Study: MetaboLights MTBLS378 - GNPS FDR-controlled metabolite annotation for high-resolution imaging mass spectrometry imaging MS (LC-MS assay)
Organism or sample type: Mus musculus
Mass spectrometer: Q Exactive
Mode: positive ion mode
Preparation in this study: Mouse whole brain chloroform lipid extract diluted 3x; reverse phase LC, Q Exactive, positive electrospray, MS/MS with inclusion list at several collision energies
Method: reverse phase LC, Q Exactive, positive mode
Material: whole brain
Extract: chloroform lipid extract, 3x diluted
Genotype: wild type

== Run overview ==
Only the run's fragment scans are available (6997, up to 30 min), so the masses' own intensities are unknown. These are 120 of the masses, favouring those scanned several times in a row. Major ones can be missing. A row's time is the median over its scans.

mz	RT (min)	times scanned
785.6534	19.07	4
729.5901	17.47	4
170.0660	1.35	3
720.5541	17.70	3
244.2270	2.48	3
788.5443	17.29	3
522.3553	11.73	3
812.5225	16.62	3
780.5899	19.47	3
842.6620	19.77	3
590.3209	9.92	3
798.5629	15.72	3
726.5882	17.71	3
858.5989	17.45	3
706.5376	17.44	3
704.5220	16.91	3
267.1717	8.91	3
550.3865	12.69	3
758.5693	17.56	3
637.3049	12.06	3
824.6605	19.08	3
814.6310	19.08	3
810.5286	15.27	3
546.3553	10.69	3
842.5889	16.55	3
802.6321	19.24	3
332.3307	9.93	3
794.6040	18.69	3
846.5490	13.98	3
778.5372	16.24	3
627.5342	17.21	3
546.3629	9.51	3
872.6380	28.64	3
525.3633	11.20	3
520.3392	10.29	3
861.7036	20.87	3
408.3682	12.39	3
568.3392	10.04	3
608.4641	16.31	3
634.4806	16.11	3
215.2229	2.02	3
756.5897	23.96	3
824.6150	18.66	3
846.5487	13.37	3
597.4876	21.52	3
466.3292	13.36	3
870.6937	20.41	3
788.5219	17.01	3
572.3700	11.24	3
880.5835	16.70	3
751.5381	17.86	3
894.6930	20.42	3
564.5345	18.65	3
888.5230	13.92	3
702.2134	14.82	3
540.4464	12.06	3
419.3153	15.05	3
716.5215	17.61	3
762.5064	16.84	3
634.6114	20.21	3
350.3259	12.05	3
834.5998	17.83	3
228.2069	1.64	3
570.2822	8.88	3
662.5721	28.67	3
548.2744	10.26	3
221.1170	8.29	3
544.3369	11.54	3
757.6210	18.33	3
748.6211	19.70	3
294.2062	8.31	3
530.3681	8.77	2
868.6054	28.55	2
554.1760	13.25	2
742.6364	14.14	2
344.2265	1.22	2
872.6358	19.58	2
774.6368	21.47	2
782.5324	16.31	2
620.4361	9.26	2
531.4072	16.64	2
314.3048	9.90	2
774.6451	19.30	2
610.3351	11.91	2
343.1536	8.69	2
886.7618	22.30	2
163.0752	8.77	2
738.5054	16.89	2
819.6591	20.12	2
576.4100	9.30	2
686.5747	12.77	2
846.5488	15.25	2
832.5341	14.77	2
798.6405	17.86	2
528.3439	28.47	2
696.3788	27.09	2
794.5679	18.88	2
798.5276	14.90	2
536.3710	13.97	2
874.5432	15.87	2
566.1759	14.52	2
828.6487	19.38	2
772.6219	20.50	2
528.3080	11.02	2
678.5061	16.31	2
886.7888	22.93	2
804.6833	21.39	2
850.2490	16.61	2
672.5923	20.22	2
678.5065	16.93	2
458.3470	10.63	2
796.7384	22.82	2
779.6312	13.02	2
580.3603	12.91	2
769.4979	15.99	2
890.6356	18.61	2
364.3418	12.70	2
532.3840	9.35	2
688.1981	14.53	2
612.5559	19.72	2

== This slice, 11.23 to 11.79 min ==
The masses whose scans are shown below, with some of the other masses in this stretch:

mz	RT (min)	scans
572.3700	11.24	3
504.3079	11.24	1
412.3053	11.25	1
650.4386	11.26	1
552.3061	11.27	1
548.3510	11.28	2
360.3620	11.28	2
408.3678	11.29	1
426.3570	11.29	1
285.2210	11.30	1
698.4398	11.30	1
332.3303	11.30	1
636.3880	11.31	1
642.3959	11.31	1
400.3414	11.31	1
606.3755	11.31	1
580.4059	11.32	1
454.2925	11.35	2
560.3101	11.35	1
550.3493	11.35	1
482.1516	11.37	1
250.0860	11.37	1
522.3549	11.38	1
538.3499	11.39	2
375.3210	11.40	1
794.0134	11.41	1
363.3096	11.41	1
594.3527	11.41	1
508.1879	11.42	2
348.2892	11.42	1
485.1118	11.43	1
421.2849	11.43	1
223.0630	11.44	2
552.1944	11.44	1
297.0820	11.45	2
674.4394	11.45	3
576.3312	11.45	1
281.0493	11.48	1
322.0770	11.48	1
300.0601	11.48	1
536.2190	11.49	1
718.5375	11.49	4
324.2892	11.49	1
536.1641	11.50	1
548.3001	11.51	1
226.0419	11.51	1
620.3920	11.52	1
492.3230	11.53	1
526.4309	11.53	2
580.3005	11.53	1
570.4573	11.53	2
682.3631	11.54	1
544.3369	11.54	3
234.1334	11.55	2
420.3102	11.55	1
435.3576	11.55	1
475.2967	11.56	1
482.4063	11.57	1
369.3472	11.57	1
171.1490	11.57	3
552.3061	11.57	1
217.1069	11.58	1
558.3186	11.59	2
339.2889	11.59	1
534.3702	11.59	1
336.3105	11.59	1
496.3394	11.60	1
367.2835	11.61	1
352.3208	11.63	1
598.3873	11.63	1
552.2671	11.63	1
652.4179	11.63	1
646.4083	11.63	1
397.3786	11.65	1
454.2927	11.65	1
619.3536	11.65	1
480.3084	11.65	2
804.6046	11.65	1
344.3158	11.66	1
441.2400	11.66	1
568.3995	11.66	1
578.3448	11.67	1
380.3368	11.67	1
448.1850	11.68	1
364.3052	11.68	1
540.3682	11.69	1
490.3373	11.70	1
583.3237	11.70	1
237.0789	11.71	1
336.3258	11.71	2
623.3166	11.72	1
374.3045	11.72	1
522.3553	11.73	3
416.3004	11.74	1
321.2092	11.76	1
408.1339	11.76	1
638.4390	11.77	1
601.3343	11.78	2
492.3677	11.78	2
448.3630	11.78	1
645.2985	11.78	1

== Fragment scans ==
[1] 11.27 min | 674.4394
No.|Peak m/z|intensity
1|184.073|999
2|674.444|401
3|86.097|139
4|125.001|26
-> Ion formula probably C35H65NO9P+.
Peak formulas, by exact mass:
  86.097 C5H12N+
  674.444 precursor

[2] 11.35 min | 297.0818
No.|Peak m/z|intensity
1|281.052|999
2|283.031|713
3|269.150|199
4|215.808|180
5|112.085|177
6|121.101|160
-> Tentatively Fluzinamide, CNC(=O)N1CC(Oc2cccc(C(F)(F)F)c2)C1 (C12H13F3N2O2, [M+Na]+).

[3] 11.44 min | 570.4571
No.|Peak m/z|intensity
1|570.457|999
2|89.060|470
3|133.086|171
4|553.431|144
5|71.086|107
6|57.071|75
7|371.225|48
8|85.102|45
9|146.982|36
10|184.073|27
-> [M+NH4]+ of C29H60O9; a weak lead is CCCCCCCCCCCCCOCCOCCOCCOCCOCCOCCOCCOCCO or something close to it. Likely class: Organooxygen compounds.
Peak formulas, by exact mass:
  57.071 C4H9+
  71.086 C5H11+
  85.102 C6H13+
  89.060 C4H9O2+
  133.086 C6H13O3+
  570.457 precursor

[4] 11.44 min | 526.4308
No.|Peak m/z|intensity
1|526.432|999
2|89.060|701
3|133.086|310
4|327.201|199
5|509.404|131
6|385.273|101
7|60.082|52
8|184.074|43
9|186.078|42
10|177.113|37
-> C27H60NO8+; most likely C27H56O8 as [M+NH4]+. No structure assigned. Likely class: Organooxygen compounds.
Peak formulas, by exact mass:
  327.201 C14H31O8+
  526.432 precursor
Chance of each structure for C27H56O8 [M+NH4]+:
  CCCCCCCCCCCCCOCCOCCOCCOCCOCCOCCOCCO, p=19%
  CCCCCCCCCCCC(C)OCCOCCOCCOCCOCCOCCOCCO (in silico), p=10%
  something else, p=71%

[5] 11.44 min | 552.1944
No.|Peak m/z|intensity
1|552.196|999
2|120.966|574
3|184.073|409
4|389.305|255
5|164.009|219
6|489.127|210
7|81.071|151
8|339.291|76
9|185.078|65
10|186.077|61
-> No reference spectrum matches. No confident formula. Fragments with one fitting formula: 81.071 C6H9+.

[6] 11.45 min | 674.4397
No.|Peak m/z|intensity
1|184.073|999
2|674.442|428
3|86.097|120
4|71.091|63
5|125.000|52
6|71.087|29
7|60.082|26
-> Ion formula probably C35H65NO9P+. Likely class: Glycerophospholipids.
Peak formulas, by exact mass:
  86.097 C5H12N+
  125.000 C2H6O4P+
  674.442 precursor

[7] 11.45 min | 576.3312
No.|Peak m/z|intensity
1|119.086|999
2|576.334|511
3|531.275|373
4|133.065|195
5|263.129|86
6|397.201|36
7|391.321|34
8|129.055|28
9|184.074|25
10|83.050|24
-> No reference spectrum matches. Formula candidates: C35H46NO6+, score 0.67. Under C35H46NO6+: assigned product ions: 531.275 C33H39O6+, 263.129 C15H19O4+, 133.065 C9H9O+, 119.086 C9H11+. Neutral losses: C2H7N to 531.275.

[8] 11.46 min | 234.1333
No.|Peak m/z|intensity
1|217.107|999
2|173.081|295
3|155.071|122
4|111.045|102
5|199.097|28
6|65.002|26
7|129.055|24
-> The ion is C10H20NO5+.

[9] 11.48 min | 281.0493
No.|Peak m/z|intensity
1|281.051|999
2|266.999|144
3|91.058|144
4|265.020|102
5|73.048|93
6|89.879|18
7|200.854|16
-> Likely siloxane background ion.

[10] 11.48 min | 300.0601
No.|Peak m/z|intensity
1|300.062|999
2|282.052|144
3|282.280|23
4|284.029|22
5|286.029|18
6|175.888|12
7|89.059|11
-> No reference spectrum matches. Formula candidates: C14H10N3O5+, score 0.15. Neutral losses: H2O to 282.052.

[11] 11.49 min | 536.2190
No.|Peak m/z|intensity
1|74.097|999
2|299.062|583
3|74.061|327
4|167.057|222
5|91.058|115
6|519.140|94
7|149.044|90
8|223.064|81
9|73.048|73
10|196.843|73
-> Likely siloxane background ion.

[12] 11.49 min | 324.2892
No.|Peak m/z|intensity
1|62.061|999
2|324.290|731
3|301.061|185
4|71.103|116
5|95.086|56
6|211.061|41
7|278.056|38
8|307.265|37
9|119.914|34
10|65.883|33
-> Level 3: NAE 18:2 | C20H37NO2 | [M+H]+. The chain is known only by its carbons and double bonds.
Peak formulas, by exact mass:
  62.061 C2H8NO+
  95.086 C7H11+
  324.290 precursor

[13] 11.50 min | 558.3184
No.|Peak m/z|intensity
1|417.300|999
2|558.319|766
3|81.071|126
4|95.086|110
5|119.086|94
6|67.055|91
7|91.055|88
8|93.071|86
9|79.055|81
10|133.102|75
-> The ion is C28H49NO8P+.
Peak formulas, by exact mass:
  67.055 C5H7+
  79.055 C6H7+
  81.071 C6H9+
  91.055 C7H7+
  93.071 C7H9+
  95.086 C7H11+
  119.086 C9H11+
  133.102 C10H13+
  417.300 C26H41O4+
  558.319 precursor

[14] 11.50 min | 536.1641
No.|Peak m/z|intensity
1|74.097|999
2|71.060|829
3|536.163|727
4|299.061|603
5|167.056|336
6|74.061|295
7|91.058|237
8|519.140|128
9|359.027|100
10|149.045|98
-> Likely siloxane background ion. A better scan would help confirm this.

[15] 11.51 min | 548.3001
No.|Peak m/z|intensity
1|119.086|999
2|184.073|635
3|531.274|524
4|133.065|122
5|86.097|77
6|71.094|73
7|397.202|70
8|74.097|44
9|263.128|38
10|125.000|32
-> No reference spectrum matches. Formula candidates: C26H47NO9P+, score 0.17. Fragments with one fitting formula: 119.086 C9H11+, 86.097 C5H12N+.

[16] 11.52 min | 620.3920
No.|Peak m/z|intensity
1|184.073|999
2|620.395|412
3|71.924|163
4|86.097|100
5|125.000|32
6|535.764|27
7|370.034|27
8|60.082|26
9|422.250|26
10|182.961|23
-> The ion is C31H59NO9P+. Likely class: Glycerophospholipids.
Peak formulas, by exact mass:
  86.097 C5H12N+
  620.395 precursor

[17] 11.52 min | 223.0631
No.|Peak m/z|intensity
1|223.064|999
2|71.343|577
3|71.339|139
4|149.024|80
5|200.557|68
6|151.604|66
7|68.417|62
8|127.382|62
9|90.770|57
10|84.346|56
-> Reads as calcium adduct ion (CaC10H15O3+). A better scan would help confirm this.

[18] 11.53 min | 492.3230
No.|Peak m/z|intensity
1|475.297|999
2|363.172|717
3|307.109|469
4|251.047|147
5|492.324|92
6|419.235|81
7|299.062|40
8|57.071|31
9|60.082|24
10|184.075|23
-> [M+NH4]+ of C28H43O4P, probably bis(2,4-ditert-butylphenyl) hydrogen phosphate, CC(C)(C)c1ccc(OP(=O)(O)Oc2ccc(C(C)(C)C)cc2C(C)(C)C)c(C(C)(C)C)c1. Likely class: Organic phosphoric acids and derivatives.
Peak formulas, by exact mass:
  251.047 C12H12O4P+
  363.172 C20H28O4P+
  419.235 C24H36O4P+ (loss of C4H11N)
  475.297 C28H44O4P+ (loss of NH3)
  492.324 precursor
Chance of each structure for C28H43O4P [M+NH4]+:
  bis(2,4-ditert-butylphenyl) hydrogen phosphate, CC(C)(C)c1ccc(OP(=O)(O)Oc2ccc(C(C)(C)C)cc2C(C)(C)C)c(C(C)(C)C)c1, p=72%
  something else, p=28%

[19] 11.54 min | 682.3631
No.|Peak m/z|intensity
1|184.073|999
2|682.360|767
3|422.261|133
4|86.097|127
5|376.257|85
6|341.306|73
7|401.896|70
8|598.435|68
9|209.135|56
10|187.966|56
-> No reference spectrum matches. No confident formula. Fragments with one fitting formula: 86.097 C5H12N+.

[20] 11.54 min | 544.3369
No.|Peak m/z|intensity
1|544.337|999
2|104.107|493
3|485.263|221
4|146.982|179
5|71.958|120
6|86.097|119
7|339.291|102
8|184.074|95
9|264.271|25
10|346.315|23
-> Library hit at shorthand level: LPC 18:1 | C26H52NO7P | [M+Na]+. The chain is known only by its carbons and double bonds.
Peak formulas, by exact mass:
  86.097 C5H12N+
  104.107 C5H14NO+
  146.982 C2H5NaO4P+
  339.291 C21H39O3+
  544.337 precursor

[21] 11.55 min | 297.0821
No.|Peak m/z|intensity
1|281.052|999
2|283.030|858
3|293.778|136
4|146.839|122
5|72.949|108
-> [M+Na]+ of C12H13F3N2O2, probably Fluzinamide, CNC(=O)N1CC(Oc2cccc(C(F)(F)F)c2)C1. Some main peaks are unassigned, so the spectrum may be mixed.

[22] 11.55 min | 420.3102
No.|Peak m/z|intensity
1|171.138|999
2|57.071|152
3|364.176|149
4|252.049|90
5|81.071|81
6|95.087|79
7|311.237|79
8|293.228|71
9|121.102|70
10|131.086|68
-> The ion is C25H42NO4+.
Peak formulas, by exact mass:
  57.071 C4H9+
  81.071 C6H9+
  95.087 C7H11+
  121.102 C9H13+
  131.086 C10H11+
  171.138 C10H19O2+
  293.228 C22H29+
  311.237 C22H31O+

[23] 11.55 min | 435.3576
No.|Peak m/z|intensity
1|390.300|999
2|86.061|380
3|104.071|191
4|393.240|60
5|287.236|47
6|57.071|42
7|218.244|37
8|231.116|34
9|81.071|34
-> Ion formula probably C26H47N2O3+.

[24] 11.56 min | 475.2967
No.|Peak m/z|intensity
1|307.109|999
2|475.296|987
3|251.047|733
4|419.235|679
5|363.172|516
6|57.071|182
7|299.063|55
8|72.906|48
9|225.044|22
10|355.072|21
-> Elutes with scan 18, and the two masses fit one molecule, C28H43O4P, as [M+NH4]+ there and [M+H]+ here. Tentatively bis(2,4-ditert-butylphenyl) hydrogen phosphate, CC(C)(C)c1ccc(OP(=O)(O)Oc2ccc(C(C)(C)C)cc2C(C)(C)C)c(C(C)(C)C)c1 (C28H43O4P, [M+H]+). Likely class: Organic phosphoric acids and derivatives.
Peak formulas, by exact mass:
  57.071 C4H9+
  251.047 C12H12O4P+
  307.109 C16H20O4P+
  419.235 C24H36O4P+ (loss of C4H8)
  475.296 precursor
Chance of each structure for C28H43O4P [M+H]+:
  bis(2,4-ditert-butylphenyl) hydrogen phosphate, CC(C)(C)c1ccc(OP(=O)(O)Oc2ccc(C(C)(C)C)cc2C(C)(C)C)c(C(C)(C)C)c1, p=58%
  something else, p=42%

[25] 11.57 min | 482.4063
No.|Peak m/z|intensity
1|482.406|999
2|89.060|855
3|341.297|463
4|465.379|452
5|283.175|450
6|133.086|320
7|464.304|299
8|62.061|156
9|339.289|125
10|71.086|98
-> C25H56NO7+; most likely C25H52O7 as [M+NH4]+. No structure assigned. A better scan would help confirm this.
Peak formulas, by exact mass:
  71.086 C5H11+
  283.175 C12H27O7+
  465.379 C25H53O7+ (loss of NH3)
  482.406 precursor
Chance of each structure for C25H52O7 [M+NH4]+:
  CCCCCCCCCCCCCOCCOCCOCCOCCOCCOCCO, p=22%
  CCCCCCCCCCCC(C)OCCOCCOCCOCCOCCOCCO (in silico), p=5%
  something else, p=73%

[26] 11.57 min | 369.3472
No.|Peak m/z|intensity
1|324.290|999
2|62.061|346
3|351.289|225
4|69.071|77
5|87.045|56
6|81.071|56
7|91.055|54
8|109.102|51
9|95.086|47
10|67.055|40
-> A weak lead: NAE 20:2, C22H41NO2, [M+NH4]+.
Peak formulas, by exact mass:
  62.061 C2H8NO+
  67.055 C5H7+
  69.071 C5H9+
  81.071 C6H9+
  87.045 C4H7O2+
  91.055 C7H7+
  95.086 C7H11+
  109.102 C8H13+
  324.290 C20H38NO2+ (loss of C2H7N)

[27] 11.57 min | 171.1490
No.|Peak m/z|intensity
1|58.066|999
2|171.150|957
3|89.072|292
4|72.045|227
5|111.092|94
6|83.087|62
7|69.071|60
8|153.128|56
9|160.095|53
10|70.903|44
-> The ion is C9H19N2O+.
Peak formulas, by exact mass:
  58.066 C3H8N+
  69.071 C5H9+
  72.045 C3H6NO+ (loss of C6H13N)
  83.087 C6H11+ (loss of C3H8N2O)
  89.072 C3H9N2O+ (loss of C6H10)
  111.092 C6H11N2+ (loss of C3H8O)
  171.150 precursor

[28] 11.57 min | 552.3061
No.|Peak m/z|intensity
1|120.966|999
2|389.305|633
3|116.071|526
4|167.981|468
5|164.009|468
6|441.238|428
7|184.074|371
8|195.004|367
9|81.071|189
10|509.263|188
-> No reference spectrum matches. No confident formula. Fragments with one fitting formula: 116.071 C5H10NO2+, 81.071 C6H9+.

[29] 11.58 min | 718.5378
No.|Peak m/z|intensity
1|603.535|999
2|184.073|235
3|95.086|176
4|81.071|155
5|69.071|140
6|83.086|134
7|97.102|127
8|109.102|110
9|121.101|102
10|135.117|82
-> The ion is C39H77NO8P+. Likely class: Glycerophospholipids.
Peak formulas, by exact mass:
  69.071 C5H9+
  81.071 C6H9+
  83.086 C6H11+
  95.086 C7H11+
  97.102 C7H13+
  109.102 C8H13+
  121.101 C9H13+
  135.117 C10H15+

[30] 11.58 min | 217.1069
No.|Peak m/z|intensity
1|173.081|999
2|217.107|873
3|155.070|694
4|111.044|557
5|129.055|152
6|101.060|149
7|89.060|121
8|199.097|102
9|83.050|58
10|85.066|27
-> The ion is C10H17O5+.
Peak formulas, by exact mass:
  83.050 C5H7O+
  89.060 C4H9O2+
  101.060 C5H9O2+
  111.044 C6H7O2+
  129.055 C6H9O3+ (loss of C4H8O2)
  155.070 C8H11O3+ (loss of C2H6O2)
  173.081 C8H13O4+ (loss of C2H4O)
  199.097 C10H15O4+ (loss of H2O)
  217.107 precursor

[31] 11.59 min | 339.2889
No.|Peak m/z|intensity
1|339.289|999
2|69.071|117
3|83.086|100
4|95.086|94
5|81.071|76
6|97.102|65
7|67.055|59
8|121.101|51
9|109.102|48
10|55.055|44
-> The ion is C21H39O3+.
Peak formulas, by exact mass:
  55.055 C4H7+
  67.055 C5H7+
  69.071 C5H9+
  81.071 C6H9+
  83.086 C6H11+
  95.086 C7H11+
  97.102 C7H13+
  109.102 C8H13+
  121.101 C9H13+
  339.289 precursor

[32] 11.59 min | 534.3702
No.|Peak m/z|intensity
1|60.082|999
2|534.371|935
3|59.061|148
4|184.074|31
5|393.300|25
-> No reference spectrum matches. No confident formula. Fragments with one fitting formula: 60.082 C3H10N+, 59.061 C2H7N2+.

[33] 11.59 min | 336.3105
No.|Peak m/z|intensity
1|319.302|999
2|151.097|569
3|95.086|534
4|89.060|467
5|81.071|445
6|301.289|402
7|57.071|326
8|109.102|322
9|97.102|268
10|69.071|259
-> The ion is C18H42NO4+. A better scan would help confirm this.
Peak formulas, by exact mass:
  57.071 C4H9+
  69.071 C5H9+
  81.071 C6H9+
  95.086 C7H11+
  97.102 C7H13+
  109.102 C8H13+
  151.097 C6H15O4+

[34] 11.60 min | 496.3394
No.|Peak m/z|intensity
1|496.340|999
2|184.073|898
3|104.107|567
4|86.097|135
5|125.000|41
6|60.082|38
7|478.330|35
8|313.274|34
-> [M+H]+ of LPC 16:0, C24H50NO7P (rule-based lipid annotation). Branching and the place of the chain on the backbone are not determined.
Peak formulas, by exact mass:
  60.082 C3H10N+
  86.097 C5H12N+
  104.107 C5H14NO+
  125.000 C2H6O4P+
  496.340 precursor

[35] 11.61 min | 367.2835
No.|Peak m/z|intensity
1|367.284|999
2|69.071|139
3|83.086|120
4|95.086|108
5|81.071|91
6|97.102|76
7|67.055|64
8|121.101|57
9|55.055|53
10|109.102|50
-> The ion is C22H39O4+.
Peak formulas, by exact mass:
  55.055 C4H7+
  67.055 C5H7+
  69.071 C5H9+
  81.071 C6H9+
  83.086 C6H11+
  95.086 C7H11+
  97.102 C7H13+
  109.102 C8H13+
  121.101 C9H13+
  367.284 precursor

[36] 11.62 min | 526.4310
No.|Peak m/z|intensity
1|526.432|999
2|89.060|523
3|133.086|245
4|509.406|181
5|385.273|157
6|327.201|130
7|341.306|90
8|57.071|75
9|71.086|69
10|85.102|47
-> [M+NH4]+ of C27H56O8; a weak lead is CCCCCCCCCCCCCOCCOCCOCCOCCOCCOCCOCCO or something close to it. Likely class: Organooxygen compounds.
Peak formulas, by exact mass:
  57.071 C4H9+
  71.086 C5H11+
  85.102 C6H13+
  509.406 C27H57O8+ (loss of NH3)
  526.432 precursor

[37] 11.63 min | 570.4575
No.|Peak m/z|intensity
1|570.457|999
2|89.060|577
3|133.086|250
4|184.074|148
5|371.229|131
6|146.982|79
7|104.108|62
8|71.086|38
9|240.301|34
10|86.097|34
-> Ion formula probably C29H64NO9+.
Peak formulas, by exact mass:
  71.086 C5H11+
  89.060 C4H9O2+
  133.086 C6H13O3+
  371.229 C16H35O9+
  570.457 precursor
Chance of each structure for C29H60O9 [M+NH4]+:
  CCCCCCCCCCCCCOCCOCCOCCOCCOCCOCCOCCOCCO, p=16%
  CCCCCCCCCCCC(C)OCCOCCOCCOCCOCCOCCOCCOCCO, p=16%
  something else, p=68%

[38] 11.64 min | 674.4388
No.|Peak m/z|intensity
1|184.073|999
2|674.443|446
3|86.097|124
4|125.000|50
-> Ion formula probably C35H65NO9P+. Likely class: Glycerophospholipids.
Peak formulas, by exact mass:
  86.097 C5H12N+
  125.000 C2H6O4P+
  674.443 precursor

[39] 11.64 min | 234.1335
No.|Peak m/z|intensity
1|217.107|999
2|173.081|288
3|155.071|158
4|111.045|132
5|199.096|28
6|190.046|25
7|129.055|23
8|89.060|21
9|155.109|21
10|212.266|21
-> The ion is C10H20NO5+.
Peak formulas, by exact mass:
  111.045 C6H7O2+
  155.071 C8H11O3+
  173.081 C8H13O4+ (loss of C2H7NO)
  217.107 C10H17O5+ (loss of NH3)

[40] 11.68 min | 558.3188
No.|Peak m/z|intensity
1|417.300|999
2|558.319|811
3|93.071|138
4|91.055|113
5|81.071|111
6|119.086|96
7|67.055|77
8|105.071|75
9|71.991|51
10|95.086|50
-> The ion is C28H49NO8P+. Likely class: Glycerophospholipids.
Peak formulas, by exact mass:
  67.055 C5H7+
  81.071 C6H9+
  91.055 C7H7+
  93.071 C7H9+
  95.086 C7H11+
  105.071 C8H9+
  119.086 C9H11+
  417.300 C26H41O4+
  558.319 precursor

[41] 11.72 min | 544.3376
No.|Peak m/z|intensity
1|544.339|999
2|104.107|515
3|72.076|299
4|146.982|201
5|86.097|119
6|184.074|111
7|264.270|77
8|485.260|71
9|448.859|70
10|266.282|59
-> Probably LPC 18:1, C26H52NO7P, as [M+Na]+.
Peak formulas, by exact mass:
  86.097 C5H12N+
  104.107 C5H14NO+
  146.982 C2H5NaO4P+
  264.270 C18H34N+
  544.339 precursor

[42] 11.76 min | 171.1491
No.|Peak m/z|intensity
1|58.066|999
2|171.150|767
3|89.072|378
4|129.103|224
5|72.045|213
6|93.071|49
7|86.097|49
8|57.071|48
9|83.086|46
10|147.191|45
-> The ion is C9H19N2O+.
Peak formulas, by exact mass:
  57.071 C4H9+
  58.066 C3H8N+
  72.045 C3H6NO+ (loss of C6H13N)
  83.086 C6H11+ (loss of C3H8N2O)
  86.097 C5H12N+ (loss of C4H7NO)
  89.072 C3H9N2O+ (loss of C6H10)
  93.071 C7H9+
  129.103 C6H13N2O+ (loss of C3H6)
  171.150 precursor

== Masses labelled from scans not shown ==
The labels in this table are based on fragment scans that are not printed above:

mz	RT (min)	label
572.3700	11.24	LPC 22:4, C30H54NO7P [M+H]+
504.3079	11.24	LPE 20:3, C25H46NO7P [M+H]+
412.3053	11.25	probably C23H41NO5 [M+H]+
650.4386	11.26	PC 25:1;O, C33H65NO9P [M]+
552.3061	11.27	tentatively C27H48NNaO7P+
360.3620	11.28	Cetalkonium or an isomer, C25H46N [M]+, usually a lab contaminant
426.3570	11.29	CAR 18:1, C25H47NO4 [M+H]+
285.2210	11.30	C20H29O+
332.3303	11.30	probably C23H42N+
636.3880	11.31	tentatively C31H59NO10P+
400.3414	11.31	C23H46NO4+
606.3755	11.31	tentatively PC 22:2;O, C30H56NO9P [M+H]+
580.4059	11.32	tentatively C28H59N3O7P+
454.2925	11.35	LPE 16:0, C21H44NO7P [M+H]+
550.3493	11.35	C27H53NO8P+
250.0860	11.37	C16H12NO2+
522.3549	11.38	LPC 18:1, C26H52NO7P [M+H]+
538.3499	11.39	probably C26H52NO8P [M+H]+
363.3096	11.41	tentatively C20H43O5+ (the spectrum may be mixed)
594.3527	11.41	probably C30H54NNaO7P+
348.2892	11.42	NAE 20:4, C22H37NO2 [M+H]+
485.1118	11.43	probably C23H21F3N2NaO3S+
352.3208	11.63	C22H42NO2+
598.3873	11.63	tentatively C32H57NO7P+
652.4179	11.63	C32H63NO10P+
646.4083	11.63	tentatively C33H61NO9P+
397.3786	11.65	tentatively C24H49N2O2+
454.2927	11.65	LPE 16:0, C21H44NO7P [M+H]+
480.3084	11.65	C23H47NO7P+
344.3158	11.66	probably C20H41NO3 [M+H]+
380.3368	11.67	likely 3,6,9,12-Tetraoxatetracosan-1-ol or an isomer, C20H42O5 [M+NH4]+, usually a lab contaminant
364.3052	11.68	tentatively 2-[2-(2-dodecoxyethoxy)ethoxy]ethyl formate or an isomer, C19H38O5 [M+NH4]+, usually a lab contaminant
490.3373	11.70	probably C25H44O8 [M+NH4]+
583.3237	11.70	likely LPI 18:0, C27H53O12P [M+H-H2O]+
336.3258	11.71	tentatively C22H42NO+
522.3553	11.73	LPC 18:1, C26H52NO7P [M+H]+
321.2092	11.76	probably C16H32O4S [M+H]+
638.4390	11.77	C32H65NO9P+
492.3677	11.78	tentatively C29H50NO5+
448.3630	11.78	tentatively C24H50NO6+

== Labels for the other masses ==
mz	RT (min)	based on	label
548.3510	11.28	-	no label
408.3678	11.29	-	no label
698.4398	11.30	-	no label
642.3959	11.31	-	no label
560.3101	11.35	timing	probably [M+K]+ of the molecule that gives 522.3549 (LPC 18:1)
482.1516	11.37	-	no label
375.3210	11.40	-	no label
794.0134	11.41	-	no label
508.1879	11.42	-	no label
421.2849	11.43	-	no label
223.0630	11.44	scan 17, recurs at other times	probably a calcium adduct ion (perhaps background, or a peak's tail)
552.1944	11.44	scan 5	no label
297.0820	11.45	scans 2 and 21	likely Fluzinamide, C12H13F3N2O2 [M+Na]+ (the spectrum may be mixed)
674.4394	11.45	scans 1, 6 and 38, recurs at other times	tentatively C35H65NO9P+ (perhaps background, or a peak's tail)
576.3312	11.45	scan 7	no label
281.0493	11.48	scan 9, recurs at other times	probably a siloxane background ion (perhaps background, or a peak's tail)
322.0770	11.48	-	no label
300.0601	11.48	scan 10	no label
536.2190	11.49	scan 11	probably a siloxane background ion
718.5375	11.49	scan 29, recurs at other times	C39H77NO8P+ (perhaps background, or a peak's tail)
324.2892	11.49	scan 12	NAE 18:2, C20H37NO2 [M+H]+
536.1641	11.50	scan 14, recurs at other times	probably a siloxane background ion (perhaps background, or a peak's tail)
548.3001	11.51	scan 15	no label
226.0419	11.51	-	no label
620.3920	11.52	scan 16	C31H59NO9P+
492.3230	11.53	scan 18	likely bis(2,4-ditert-butylphenyl) hydrogen phosphate, C28H43O4P [M+NH4]+, usually a lab contaminant
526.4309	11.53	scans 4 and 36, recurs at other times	tentatively CCCCCCCCCCCCCOCCOCCOCCOCCOCCOCCOCCO or an isomer, C27H56O8 [M+NH4]+, usually a lab contaminant (perhaps background, or a peak's tail)
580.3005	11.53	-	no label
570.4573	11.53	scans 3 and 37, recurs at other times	tentatively CCCCCCCCCCCCCOCCOCCOCCOCCOCCOCCOCCOCCO or an isomer, C29H60O9 [M+NH4]+, usually a lab contaminant (perhaps background, or a peak's tail)
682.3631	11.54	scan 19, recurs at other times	no label (perhaps background, or a peak's tail)
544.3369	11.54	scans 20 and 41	putatively LPC 18:1, C26H52NO7P [M+Na]+
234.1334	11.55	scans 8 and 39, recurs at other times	probably C10H20NO5+ (perhaps background, or a peak's tail)
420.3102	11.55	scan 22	C25H42NO4+
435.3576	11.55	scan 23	tentatively C26H47N2O3+
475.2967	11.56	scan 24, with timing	probably [M+H]+ of the molecule that gives 492.3230 (C28H43O4P), usually a lab contaminant
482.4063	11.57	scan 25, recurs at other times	probably C25H52O7 [M+NH4]+ (perhaps background, or a peak's tail)
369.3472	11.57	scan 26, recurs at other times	tentatively NAE 20:2, C22H41NO2 [M+NH4]+ (perhaps background, or a peak's tail)
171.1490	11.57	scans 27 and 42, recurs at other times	C9H19N2O+ (perhaps background, or a peak's tail)
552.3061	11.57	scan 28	no label
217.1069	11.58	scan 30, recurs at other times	C10H17O5+ (perhaps background, or a peak's tail)
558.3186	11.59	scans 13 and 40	C28H49NO8P+
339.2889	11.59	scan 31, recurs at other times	C21H39O3+ (perhaps background, or a peak's tail)
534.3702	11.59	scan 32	no label
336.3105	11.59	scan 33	probably C18H42NO4+
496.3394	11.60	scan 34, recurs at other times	LPC 16:0, C24H50NO7P [M+H]+ (perhaps background, or a peak's tail)
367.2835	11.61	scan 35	C22H39O4+
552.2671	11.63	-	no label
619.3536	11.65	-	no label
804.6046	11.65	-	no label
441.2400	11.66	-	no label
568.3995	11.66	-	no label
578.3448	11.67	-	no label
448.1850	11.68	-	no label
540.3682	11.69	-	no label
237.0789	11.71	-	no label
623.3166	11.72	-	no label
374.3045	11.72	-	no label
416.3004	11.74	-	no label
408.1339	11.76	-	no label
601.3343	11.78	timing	probably [M+H]+ of the molecule that gives 583.3237 (likely LPI 18:0)
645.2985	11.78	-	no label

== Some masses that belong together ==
- At 11.38 min, 2 masses probably come from one molecule, LPC 18:1 (C26H52NO7P): 522.3549 [M+H]+ and 560.3101 [M+K]+.
- At 11.53 min, 2 masses probably come from one molecule, likely bis(2,4-ditert-butylphenyl) hydrogen phosphate (C28H43O4P), usually a lab contaminant: 492.3230 [M+NH4]+ and 475.2967 [M+H]+.
- At 11.70 min, 2 masses probably come from one molecule, likely LPI 18:0 (C27H53O12P): 583.3237 [M+H-H2O]+ and 601.3343 [M+H]+.